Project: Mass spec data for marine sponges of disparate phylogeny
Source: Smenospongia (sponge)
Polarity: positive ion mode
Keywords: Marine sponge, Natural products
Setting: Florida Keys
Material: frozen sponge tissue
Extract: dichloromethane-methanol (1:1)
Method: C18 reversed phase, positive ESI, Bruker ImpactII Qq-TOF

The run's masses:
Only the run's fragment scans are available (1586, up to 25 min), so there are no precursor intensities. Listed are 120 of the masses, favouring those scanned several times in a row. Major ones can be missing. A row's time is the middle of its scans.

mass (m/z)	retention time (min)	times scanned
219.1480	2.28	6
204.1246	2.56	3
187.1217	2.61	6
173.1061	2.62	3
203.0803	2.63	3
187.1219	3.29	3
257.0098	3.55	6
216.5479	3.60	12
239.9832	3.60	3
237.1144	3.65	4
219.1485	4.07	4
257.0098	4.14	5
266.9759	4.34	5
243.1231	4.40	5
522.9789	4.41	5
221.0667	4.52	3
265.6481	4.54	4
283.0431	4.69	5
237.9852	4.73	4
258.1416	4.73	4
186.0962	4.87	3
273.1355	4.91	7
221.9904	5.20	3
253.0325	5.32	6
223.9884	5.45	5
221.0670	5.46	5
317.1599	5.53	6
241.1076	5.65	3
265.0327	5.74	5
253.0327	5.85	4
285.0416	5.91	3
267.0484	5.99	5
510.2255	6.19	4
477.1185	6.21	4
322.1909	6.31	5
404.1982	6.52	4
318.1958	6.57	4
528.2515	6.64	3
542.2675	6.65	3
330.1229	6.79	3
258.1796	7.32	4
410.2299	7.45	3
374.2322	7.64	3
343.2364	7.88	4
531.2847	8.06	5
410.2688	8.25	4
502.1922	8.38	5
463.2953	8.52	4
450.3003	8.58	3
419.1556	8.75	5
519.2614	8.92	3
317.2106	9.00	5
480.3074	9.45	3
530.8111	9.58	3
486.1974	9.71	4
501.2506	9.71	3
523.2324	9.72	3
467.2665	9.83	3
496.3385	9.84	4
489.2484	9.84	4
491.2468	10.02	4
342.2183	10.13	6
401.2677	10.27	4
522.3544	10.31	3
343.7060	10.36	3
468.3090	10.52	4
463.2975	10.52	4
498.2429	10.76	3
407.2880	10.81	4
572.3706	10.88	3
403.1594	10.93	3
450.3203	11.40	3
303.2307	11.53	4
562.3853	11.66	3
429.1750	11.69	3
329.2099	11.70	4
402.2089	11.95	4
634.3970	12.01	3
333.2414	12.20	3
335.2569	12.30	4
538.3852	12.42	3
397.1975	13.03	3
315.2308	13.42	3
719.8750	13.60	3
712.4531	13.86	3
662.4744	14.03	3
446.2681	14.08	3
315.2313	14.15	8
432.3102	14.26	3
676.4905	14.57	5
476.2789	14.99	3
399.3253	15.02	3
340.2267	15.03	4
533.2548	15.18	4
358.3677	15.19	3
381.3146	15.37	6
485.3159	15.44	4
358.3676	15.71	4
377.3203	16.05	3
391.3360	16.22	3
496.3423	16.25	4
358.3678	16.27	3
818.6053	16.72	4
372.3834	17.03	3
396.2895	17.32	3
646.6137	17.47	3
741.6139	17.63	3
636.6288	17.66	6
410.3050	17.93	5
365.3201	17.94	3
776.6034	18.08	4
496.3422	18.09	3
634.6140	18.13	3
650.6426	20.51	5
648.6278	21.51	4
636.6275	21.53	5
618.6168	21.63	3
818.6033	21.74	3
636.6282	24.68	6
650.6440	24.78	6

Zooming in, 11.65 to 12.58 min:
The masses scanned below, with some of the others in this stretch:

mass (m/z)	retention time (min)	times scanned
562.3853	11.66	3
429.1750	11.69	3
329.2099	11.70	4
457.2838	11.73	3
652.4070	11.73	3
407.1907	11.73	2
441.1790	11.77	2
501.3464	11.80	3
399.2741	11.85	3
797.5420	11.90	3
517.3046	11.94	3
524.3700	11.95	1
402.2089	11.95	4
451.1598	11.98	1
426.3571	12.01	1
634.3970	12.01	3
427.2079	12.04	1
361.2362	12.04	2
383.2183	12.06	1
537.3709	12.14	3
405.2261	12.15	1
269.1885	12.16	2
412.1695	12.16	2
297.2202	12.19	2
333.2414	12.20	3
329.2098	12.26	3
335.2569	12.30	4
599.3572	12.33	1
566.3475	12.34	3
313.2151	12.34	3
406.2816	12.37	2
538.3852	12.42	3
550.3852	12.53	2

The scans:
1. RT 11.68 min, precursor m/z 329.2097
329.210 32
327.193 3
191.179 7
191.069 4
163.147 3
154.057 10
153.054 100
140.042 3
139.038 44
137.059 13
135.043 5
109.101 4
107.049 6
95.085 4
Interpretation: The ion is C21H29O3+. (p = 0.99).
Annotated peaks: 107.049 = C7H7O+ | 135.043 = C8H7O2+ loss of C13H22O | 137.059 = C8H9O2+ loss of C13H20O | 139.038 = C7H7O3+ loss of C14H22 | 153.054 = C8H9O3+ loss of C13H20 | 329.210 = precursor

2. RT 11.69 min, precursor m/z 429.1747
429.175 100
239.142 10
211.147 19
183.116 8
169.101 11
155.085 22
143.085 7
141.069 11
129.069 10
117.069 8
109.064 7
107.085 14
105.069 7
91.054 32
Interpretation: Neutral losses: C12H20O10 to 105.069. Tentative formulas, best first: C20H29O10+ 0.86. The first would be C20H28O10 as [M+H]+. If C20H29O10+: fragment formulas: 239.142 C17H19O+, 211.147 C16H19+, 183.116 C14H15+, 169.101 C13H13+, 155.085 C12H11+, 143.085 C11H11+, 141.069 C11H9+, 129.069 C10H9+, 117.069 C9H9+, 109.064 C7H9O+, 107.085 C8H11+, 105.069 C8H9+, 91.054 C7H7+. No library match.

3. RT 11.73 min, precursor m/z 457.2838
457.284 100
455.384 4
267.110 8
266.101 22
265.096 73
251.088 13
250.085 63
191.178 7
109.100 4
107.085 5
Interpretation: Tentative composition C30H37N2O2+. (p = 0.68).
Annotated peaks: 107.085 = C8H11+ | 109.100 = C8H13+ | 250.085 = C16H12NO2+ | 265.096 = C16H13N2O2+ loss of C14H24 | 457.284 = precursor
Ranked candidates for C30H36N2O2 [M+H]+: CCN(CC)Cc1cc2ccccc2c(-c2c(O)c(CN(CC)CC)cc3ccccc23)c1O (16%) | CC(C)N(Cc1cc2ccccc2c(-c2c(O)c(CN(C)C)cc3ccccc23)c1O)C(C)C (4%) | other (80%)

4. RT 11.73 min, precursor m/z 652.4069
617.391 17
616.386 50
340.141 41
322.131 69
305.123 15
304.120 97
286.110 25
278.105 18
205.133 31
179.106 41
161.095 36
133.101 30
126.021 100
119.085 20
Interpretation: Neutral losses: 2 H2O to 616.386. By mass alone: 133.101 C10H13+, 119.085 C9H11+. Formula: undetermined. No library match.

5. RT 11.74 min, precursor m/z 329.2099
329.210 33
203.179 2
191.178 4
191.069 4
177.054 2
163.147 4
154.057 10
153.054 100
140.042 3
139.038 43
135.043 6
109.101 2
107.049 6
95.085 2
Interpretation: Ion C21H29O3+, likely [M+H]+ of C21H28O3; structure open. (p = 0.76).
Annotated peaks: 107.049 = C7H7O+ | 135.043 = C8H7O2+ loss of C13H22O | 139.038 = C7H7O3+ loss of C14H22 | 153.054 = C8H9O3+ loss of C13H20 | 163.147 = C12H19+ loss of C9H10O3 | 329.210 = precursor

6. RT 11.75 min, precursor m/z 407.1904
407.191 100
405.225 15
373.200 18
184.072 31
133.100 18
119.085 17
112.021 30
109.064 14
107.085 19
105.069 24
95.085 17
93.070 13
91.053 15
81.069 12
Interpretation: By mass alone: 133.100 C10H13+, 119.085 C9H11+, 107.085 C8H11+, 105.069 C8H9+, 95.085 C7H11+, 93.070 C7H9+, 91.053 C7H7+, 81.069 C6H9+. Formula: undetermined. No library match.

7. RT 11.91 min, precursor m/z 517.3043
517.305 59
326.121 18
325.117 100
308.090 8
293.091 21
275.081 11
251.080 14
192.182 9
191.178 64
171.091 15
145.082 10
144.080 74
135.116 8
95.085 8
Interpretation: Ion C32H41N2O4+, likely [M+H]+ of C32H40N2O4; structure open. (p = 0.92).
Annotated peaks: 95.085 = C7H11+ | 135.116 = C10H15+ | 144.080 = C10H10N+ | 171.091 = C11H11N2+ | 251.080 = C15H11N2O2+ | 275.081 = C17H11N2O2+ | 293.091 = C17H13N2O3+ | 308.090 = C18H14NO4+ | 325.117 = C18H17N2O4+ loss of C14H24 | 517.305 = precursor

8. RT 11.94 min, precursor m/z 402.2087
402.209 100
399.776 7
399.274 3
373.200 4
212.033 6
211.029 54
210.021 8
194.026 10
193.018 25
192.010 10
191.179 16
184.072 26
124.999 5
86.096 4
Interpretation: By mass alone: 86.096 C5H12N+. Formula: undetermined. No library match.

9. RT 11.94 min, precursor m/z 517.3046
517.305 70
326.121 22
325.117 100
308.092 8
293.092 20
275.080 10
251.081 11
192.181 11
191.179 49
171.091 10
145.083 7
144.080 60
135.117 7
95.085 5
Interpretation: Ion C32H41N2O4+, likely [M+H]+ of C32H40N2O4; structure open. (p = 0.92).
Annotated peaks: 95.085 = C7H11+ | 135.117 = C10H15+ | 144.080 = C10H10N+ | 171.091 = C11H11N2+ | 251.081 = C15H11N2O2+ | 275.080 = C17H11N2O2+ | 293.092 = C17H13N2O3+ | 308.092 = C18H14NO4+ | 325.117 = C18H17N2O4+ loss of C14H24 | 517.305 = precursor

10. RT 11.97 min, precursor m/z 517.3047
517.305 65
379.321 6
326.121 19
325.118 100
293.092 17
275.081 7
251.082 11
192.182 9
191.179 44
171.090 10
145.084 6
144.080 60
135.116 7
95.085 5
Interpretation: Ion C32H41N2O4+, likely [M+H]+ of C32H40N2O4; structure open. (p = 0.92).
Annotated peaks: 95.085 = C7H11+ | 135.116 = C10H15+ | 144.080 = C10H10N+ | 171.090 = C11H11N2+ | 275.081 = C17H11N2O2+ | 293.092 = C17H13N2O3+ | 325.118 = C18H17N2O4+ loss of C14H24 | 517.305 = precursor

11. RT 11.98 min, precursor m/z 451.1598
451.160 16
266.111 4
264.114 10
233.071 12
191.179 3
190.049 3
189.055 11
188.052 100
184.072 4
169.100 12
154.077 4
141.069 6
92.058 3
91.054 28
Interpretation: By mass alone: 169.100 C13H13+, 141.069 C11H9+, 91.054 C7H7+. Formula: undetermined. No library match.

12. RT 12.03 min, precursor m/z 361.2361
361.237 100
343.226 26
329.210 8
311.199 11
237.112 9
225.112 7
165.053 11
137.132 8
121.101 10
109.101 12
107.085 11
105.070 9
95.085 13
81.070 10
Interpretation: The ion is C22H33O4+. (p = 1.00).
Annotated peaks: 81.070 = C6H9+ | 95.085 = C7H11+ | 105.070 = C8H9+ | 107.085 = C8H11+ | 109.101 = C8H13+ | 121.101 = C9H13+ | 137.132 = C10H17+ | 165.053 = C9H9O3+ loss of C13H24O | 225.112 = C12H17O4+ loss of C10H16 | 237.112 = C13H17O4+ loss of C9H16 | 311.199 = C21H27O2+ | 329.210 = C21H29O3+ loss of CH4O | 343.226 = C22H31O3+ loss of H2O | 361.237 = precursor

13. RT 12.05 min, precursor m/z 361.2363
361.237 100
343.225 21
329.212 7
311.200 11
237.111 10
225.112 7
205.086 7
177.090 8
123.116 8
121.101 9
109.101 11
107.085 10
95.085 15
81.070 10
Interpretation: The ion is C22H33O4+. (p = 1.00).
Annotated peaks: 81.070 = C6H9+ | 95.085 = C7H11+ | 107.085 = C8H11+ | 109.101 = C8H13+ | 121.101 = C9H13+ | 123.116 = C9H15+ | 177.090 = C11H13O2+ loss of C11H20O2 | 205.086 = C12H13O3+ loss of C10H20O | 225.112 = C12H17O4+ loss of C10H16 | 237.111 = C13H17O4+ loss of C9H16 | 311.200 = C21H27O2+ | 329.212 = C21H29O3+ loss of CH4O | 343.225 = C22H31O3+ loss of H2O | 361.237 = precursor

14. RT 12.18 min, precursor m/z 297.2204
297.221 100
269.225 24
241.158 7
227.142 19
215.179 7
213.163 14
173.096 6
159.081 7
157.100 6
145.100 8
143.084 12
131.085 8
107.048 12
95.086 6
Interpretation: The ion is C21H29O+. (p = 0.98).
Annotated peaks: 95.086 = C7H11+ | 107.048 = C7H7O+ loss of C14H22 | 131.085 = C10H11+ loss of C11H18O | 143.084 = C11H11+ loss of C10H18O | 145.100 = C11H13+ loss of C10H16O | 159.081 = C11H11O+ loss of C10H18 | 173.096 = C12H13O+ loss of C9H16 | 213.163 = C16H21+ loss of C5H8O | 215.179 = C16H23+ loss of C5H6O | 227.142 = C16H19O+ loss of C5H10 | 241.158 = C17H21O+ loss of C4H8 | 269.225 = C20H29+ loss of CO | 297.221 = precursor

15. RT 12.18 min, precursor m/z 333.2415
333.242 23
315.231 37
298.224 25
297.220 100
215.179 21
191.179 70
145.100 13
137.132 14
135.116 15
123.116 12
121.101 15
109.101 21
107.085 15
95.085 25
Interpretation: The ion is C21H33O3+. (p = 0.99).
Annotated peaks: 95.085 = C7H11+ | 107.085 = C8H11+ | 109.101 = C8H13+ | 121.101 = C9H13+ | 123.116 = C9H15+ | 135.116 = C10H15+ loss of C11H18O3 | 137.132 = C10H17+ loss of C11H16O3 | 145.100 = C11H13+ loss of C10H20O3 | 215.179 = C16H23+ loss of C5H10O3 | 297.220 = C21H29O+ loss of 2 H2O | 315.231 = C21H31O2+ loss of H2O | 333.242 = precursor

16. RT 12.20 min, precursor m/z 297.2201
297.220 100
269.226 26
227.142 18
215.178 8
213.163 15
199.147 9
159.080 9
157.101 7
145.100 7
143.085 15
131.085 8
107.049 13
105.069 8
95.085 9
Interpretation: The ion is C21H29O+. (p = 0.98).
Annotated peaks: 95.085 = C7H11+ | 105.069 = C8H9+ loss of C13H20O | 107.049 = C7H7O+ loss of C14H22 | 131.085 = C10H11+ loss of C11H18O | 143.085 = C11H11+ loss of C10H18O | 145.100 = C11H13+ loss of C10H16O | 157.101 = C12H13+ loss of C9H16O | 159.080 = C11H11O+ loss of C10H18 | 199.147 = C15H19+ loss of C6H10O | 213.163 = C16H21+ loss of C5H8O | 215.178 = C16H23+ loss of C5H6O | 227.142 = C16H19O+ loss of C5H10 | 269.226 = C20H29+ loss of CO | 297.220 = precursor

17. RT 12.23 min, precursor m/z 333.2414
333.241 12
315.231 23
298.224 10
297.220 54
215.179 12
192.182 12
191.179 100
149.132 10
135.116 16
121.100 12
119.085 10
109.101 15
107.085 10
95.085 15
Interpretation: The ion is C21H33O3+. (p = 0.99).
Annotated peaks: 95.085 = C7H11+ | 107.085 = C8H11+ | 109.101 = C8H13+ | 119.085 = C9H11+ | 121.100 = C9H13+ | 135.116 = C10H15+ loss of C11H18O3 | 149.132 = C11H17+ loss of C10H16O3 | 215.179 = C16H23+ loss of C5H10O3 | 297.220 = C21H29O+ loss of 2 H2O | 315.231 = C21H31O2+ loss of H2O | 333.241 = precursor

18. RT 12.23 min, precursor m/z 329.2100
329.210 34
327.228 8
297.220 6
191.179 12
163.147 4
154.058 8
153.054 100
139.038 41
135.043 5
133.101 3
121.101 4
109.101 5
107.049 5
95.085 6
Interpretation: The ion is C21H29O3+. (p = 0.99).
Annotated peaks: 95.085 = C7H11+ | 107.049 = C7H7O+ | 109.101 = C8H13+ | 135.043 = C8H7O2+ loss of C13H22O | 139.038 = C7H7O3+ loss of C14H22 | 153.054 = C8H9O3+ loss of C13H20 | 329.210 = precursor

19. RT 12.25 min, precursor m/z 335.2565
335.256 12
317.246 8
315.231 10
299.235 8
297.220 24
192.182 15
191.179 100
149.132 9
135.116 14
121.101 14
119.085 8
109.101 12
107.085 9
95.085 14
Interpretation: The ion is C21H35O3+. (p = 0.99).
Annotated peaks: 95.085 = C7H11+ | 107.085 = C8H11+ | 109.101 = C8H13+ | 119.085 = C9H11+ | 121.101 = C9H13+ | 135.116 = C10H15+ | 149.132 = C11H17+ loss of C10H18O3 | 299.235 = C21H31O+ loss of 2 H2O | 317.246 = C21H33O2+ loss of H2O | 335.256 = precursor

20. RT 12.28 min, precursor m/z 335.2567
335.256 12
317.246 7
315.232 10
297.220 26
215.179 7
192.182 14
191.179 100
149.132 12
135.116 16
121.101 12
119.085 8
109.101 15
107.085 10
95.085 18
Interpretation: The ion is C21H35O3+. (p = 0.99).
Annotated peaks: 95.085 = C7H11+ | 107.085 = C8H11+ | 109.101 = C8H13+ | 119.085 = C9H11+ | 121.101 = C9H13+ | 135.116 = C10H15+ | 149.132 = C11H17+ loss of C10H18O3 | 215.179 = C16H23+ loss of C5H12O3 | 317.246 = C21H33O2+ loss of H2O | 335.256 = precursor

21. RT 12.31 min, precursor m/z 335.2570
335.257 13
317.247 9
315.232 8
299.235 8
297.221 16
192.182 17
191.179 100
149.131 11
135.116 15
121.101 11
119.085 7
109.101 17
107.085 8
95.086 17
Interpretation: The ion is C21H35O3+. (p = 0.99).
Annotated peaks: 95.086 = C7H11+ | 107.085 = C8H11+ | 109.101 = C8H13+ | 119.085 = C9H11+ | 121.101 = C9H13+ | 135.116 = C10H15+ | 149.131 = C11H17+ loss of C10H18O3 | 299.235 = C21H31O+ loss of 2 H2O | 317.247 = C21H33O2+ loss of H2O | 335.257 = precursor

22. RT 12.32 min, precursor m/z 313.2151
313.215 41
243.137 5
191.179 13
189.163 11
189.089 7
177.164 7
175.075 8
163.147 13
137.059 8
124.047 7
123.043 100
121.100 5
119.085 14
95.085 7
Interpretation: Level 4: C21H29O2+.
Annotated peaks: 95.085 = C7H11+ | 119.085 = C9H11+ loss of C12H18O2 | 121.100 = C9H13+ loss of C12H16O2 | 123.043 = C7H7O2+ loss of C14H22 | 137.059 = C8H9O2+ loss of C13H20 | 163.147 = C12H19+ loss of C9H10O2 | 175.075 = C11H11O2+ loss of C10H18 | 177.164 = C13H21+ loss of C8H8O2 | 189.089 = C12H13O2+ loss of C9H16 | 189.163 = C14H21+ loss of C7H8O2 | 243.137 = C16H19O2+ loss of C5H10 | 313.215 = precursor

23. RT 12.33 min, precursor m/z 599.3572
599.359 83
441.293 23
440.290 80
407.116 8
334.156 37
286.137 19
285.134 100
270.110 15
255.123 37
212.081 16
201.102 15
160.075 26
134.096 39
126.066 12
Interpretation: By mass alone: 134.096 C9H12N+. Formula: undetermined. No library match.

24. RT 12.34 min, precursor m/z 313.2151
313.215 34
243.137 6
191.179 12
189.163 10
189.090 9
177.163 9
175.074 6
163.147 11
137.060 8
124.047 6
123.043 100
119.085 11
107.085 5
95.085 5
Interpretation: Precursor ion composition C21H29O2+; no structure assigned.
Annotated peaks: 95.085 = C7H11+ | 107.085 = C8H11+ | 119.085 = C9H11+ loss of C12H18O2 | 123.043 = C7H7O2+ loss of C14H22 | 137.060 = C8H9O2+ loss of C13H20 | 163.147 = C12H19+ loss of C9H10O2 | 175.074 = C11H11O2+ loss of C10H18 | 177.163 = C13H21+ loss of C8H8O2 | 189.090 = C12H13O2+ loss of C9H16 | 189.163 = C14H21+ loss of C7H8O2 | 243.137 = C16H19O2+ loss of C5H10 | 313.215 = precursor

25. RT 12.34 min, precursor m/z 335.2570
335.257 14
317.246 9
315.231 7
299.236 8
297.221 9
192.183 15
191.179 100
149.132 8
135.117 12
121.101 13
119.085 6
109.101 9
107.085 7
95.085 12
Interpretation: The ion is C21H35O3+. (p = 0.99).
Annotated peaks: 95.085 = C7H11+ | 107.085 = C8H11+ | 109.101 = C8H13+ | 119.085 = C9H11+ | 121.101 = C9H13+ | 135.117 = C10H15+ | 149.132 = C11H17+ loss of C10H18O3 | 299.236 = C21H31O+ loss of 2 H2O | 317.246 = C21H33O2+ loss of H2O | 335.257 = precursor

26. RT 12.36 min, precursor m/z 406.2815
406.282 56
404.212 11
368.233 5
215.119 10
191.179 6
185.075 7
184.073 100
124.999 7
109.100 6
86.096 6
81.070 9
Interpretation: By mass alone: 109.100 C8H13+, 86.096 C5H12N+, 81.070 C6H9+. Formula: undetermined. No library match.

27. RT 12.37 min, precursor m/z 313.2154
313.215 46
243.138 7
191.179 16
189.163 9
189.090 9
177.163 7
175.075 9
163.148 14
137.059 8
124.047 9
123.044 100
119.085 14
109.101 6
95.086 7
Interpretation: Ion C21H29O2+; neutral C21H28O2, RDBE 8; structure open.
Annotated peaks: 95.086 = C7H11+ | 109.101 = C8H13+ | 119.085 = C9H11+ loss of C12H18O2 | 123.044 = C7H7O2+ loss of C14H22 | 137.059 = C8H9O2+ loss of C13H20 | 163.148 = C12H19+ loss of C9H10O2 | 175.075 = C11H11O2+ loss of C10H18 | 177.163 = C13H21+ loss of C8H8O2 | 189.090 = C12H13O2+ loss of C9H16 | 189.163 = C14H21+ loss of C7H8O2 | 243.138 = C16H19O2+ loss of C5H10 | 313.215 = precursor

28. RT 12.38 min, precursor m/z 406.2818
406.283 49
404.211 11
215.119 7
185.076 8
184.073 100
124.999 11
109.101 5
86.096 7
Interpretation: By mass alone: 109.101 C8H13+, 86.096 C5H12N+. Formula: undetermined. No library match.

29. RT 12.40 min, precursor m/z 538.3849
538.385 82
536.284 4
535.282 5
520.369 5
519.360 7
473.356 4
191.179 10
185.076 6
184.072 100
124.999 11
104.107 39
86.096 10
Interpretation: Level 3: LPC 19:0 | C27H56NO7P | [M+H]+.
Annotated peaks: 86.096 = C5H12N+ | 104.107 = C5H14NO+ | 124.999 = C2H6O4P+ | 184.072 = C5H15NO4P+ | 538.385 = precursor

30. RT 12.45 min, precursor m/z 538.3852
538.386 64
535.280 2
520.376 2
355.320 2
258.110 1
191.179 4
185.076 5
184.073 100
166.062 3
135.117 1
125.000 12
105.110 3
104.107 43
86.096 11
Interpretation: LPC 19:0, C27H56NO7P, [M+H]+; lysophosphatidylcholine by its class-specific fragments.
Annotated peaks: 86.096 = C5H12N+ | 104.107 = C5H14NO+ | 125.000 = C2H6O4P+ | 184.073 = C5H15NO4P+ | 538.386 = precursor

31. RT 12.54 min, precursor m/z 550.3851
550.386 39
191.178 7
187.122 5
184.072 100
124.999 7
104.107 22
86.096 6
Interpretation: LPC 20:1, C28H56NO7P, [M+H]+; lysophosphatidylcholine by its class-specific fragments.
Annotated peaks: 86.096 = C5H12N+ | 104.107 = C5H14NO+ | 124.999 = C2H6O4P+ | 184.072 = C5H15NO4P+ | 550.386 = precursor

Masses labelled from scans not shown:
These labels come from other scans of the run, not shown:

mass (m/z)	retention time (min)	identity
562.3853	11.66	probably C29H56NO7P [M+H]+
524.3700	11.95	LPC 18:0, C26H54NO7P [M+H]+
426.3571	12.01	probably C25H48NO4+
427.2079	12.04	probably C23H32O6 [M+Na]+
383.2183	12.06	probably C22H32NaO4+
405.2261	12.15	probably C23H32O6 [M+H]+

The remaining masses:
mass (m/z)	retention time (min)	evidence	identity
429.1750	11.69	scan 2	unknown
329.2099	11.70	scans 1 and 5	probably C21H28O3 [M+H]+
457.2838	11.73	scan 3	tentatively C30H37N2O2+
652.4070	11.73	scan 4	unknown
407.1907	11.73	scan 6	unknown
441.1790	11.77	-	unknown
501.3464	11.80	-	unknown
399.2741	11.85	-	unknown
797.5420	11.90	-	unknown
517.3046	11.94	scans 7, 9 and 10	probably C32H40N2O4 [M+H]+
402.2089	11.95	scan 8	unknown
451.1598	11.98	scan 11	unknown
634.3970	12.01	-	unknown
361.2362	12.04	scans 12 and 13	C22H33O4+
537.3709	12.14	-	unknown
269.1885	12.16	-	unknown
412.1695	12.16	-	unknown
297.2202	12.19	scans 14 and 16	C21H29O+
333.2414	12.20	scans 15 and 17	C21H33O3+
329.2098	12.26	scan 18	C21H29O3+
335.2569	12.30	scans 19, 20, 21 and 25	C21H35O3+
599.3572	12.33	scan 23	unknown
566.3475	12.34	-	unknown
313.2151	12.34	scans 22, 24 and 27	C21H29O2+
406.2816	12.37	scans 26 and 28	unknown
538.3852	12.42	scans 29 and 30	LPC 19:0, C27H56NO7P [M+H]+
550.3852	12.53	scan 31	LPC 20:1, C28H56NO7P [M+H]+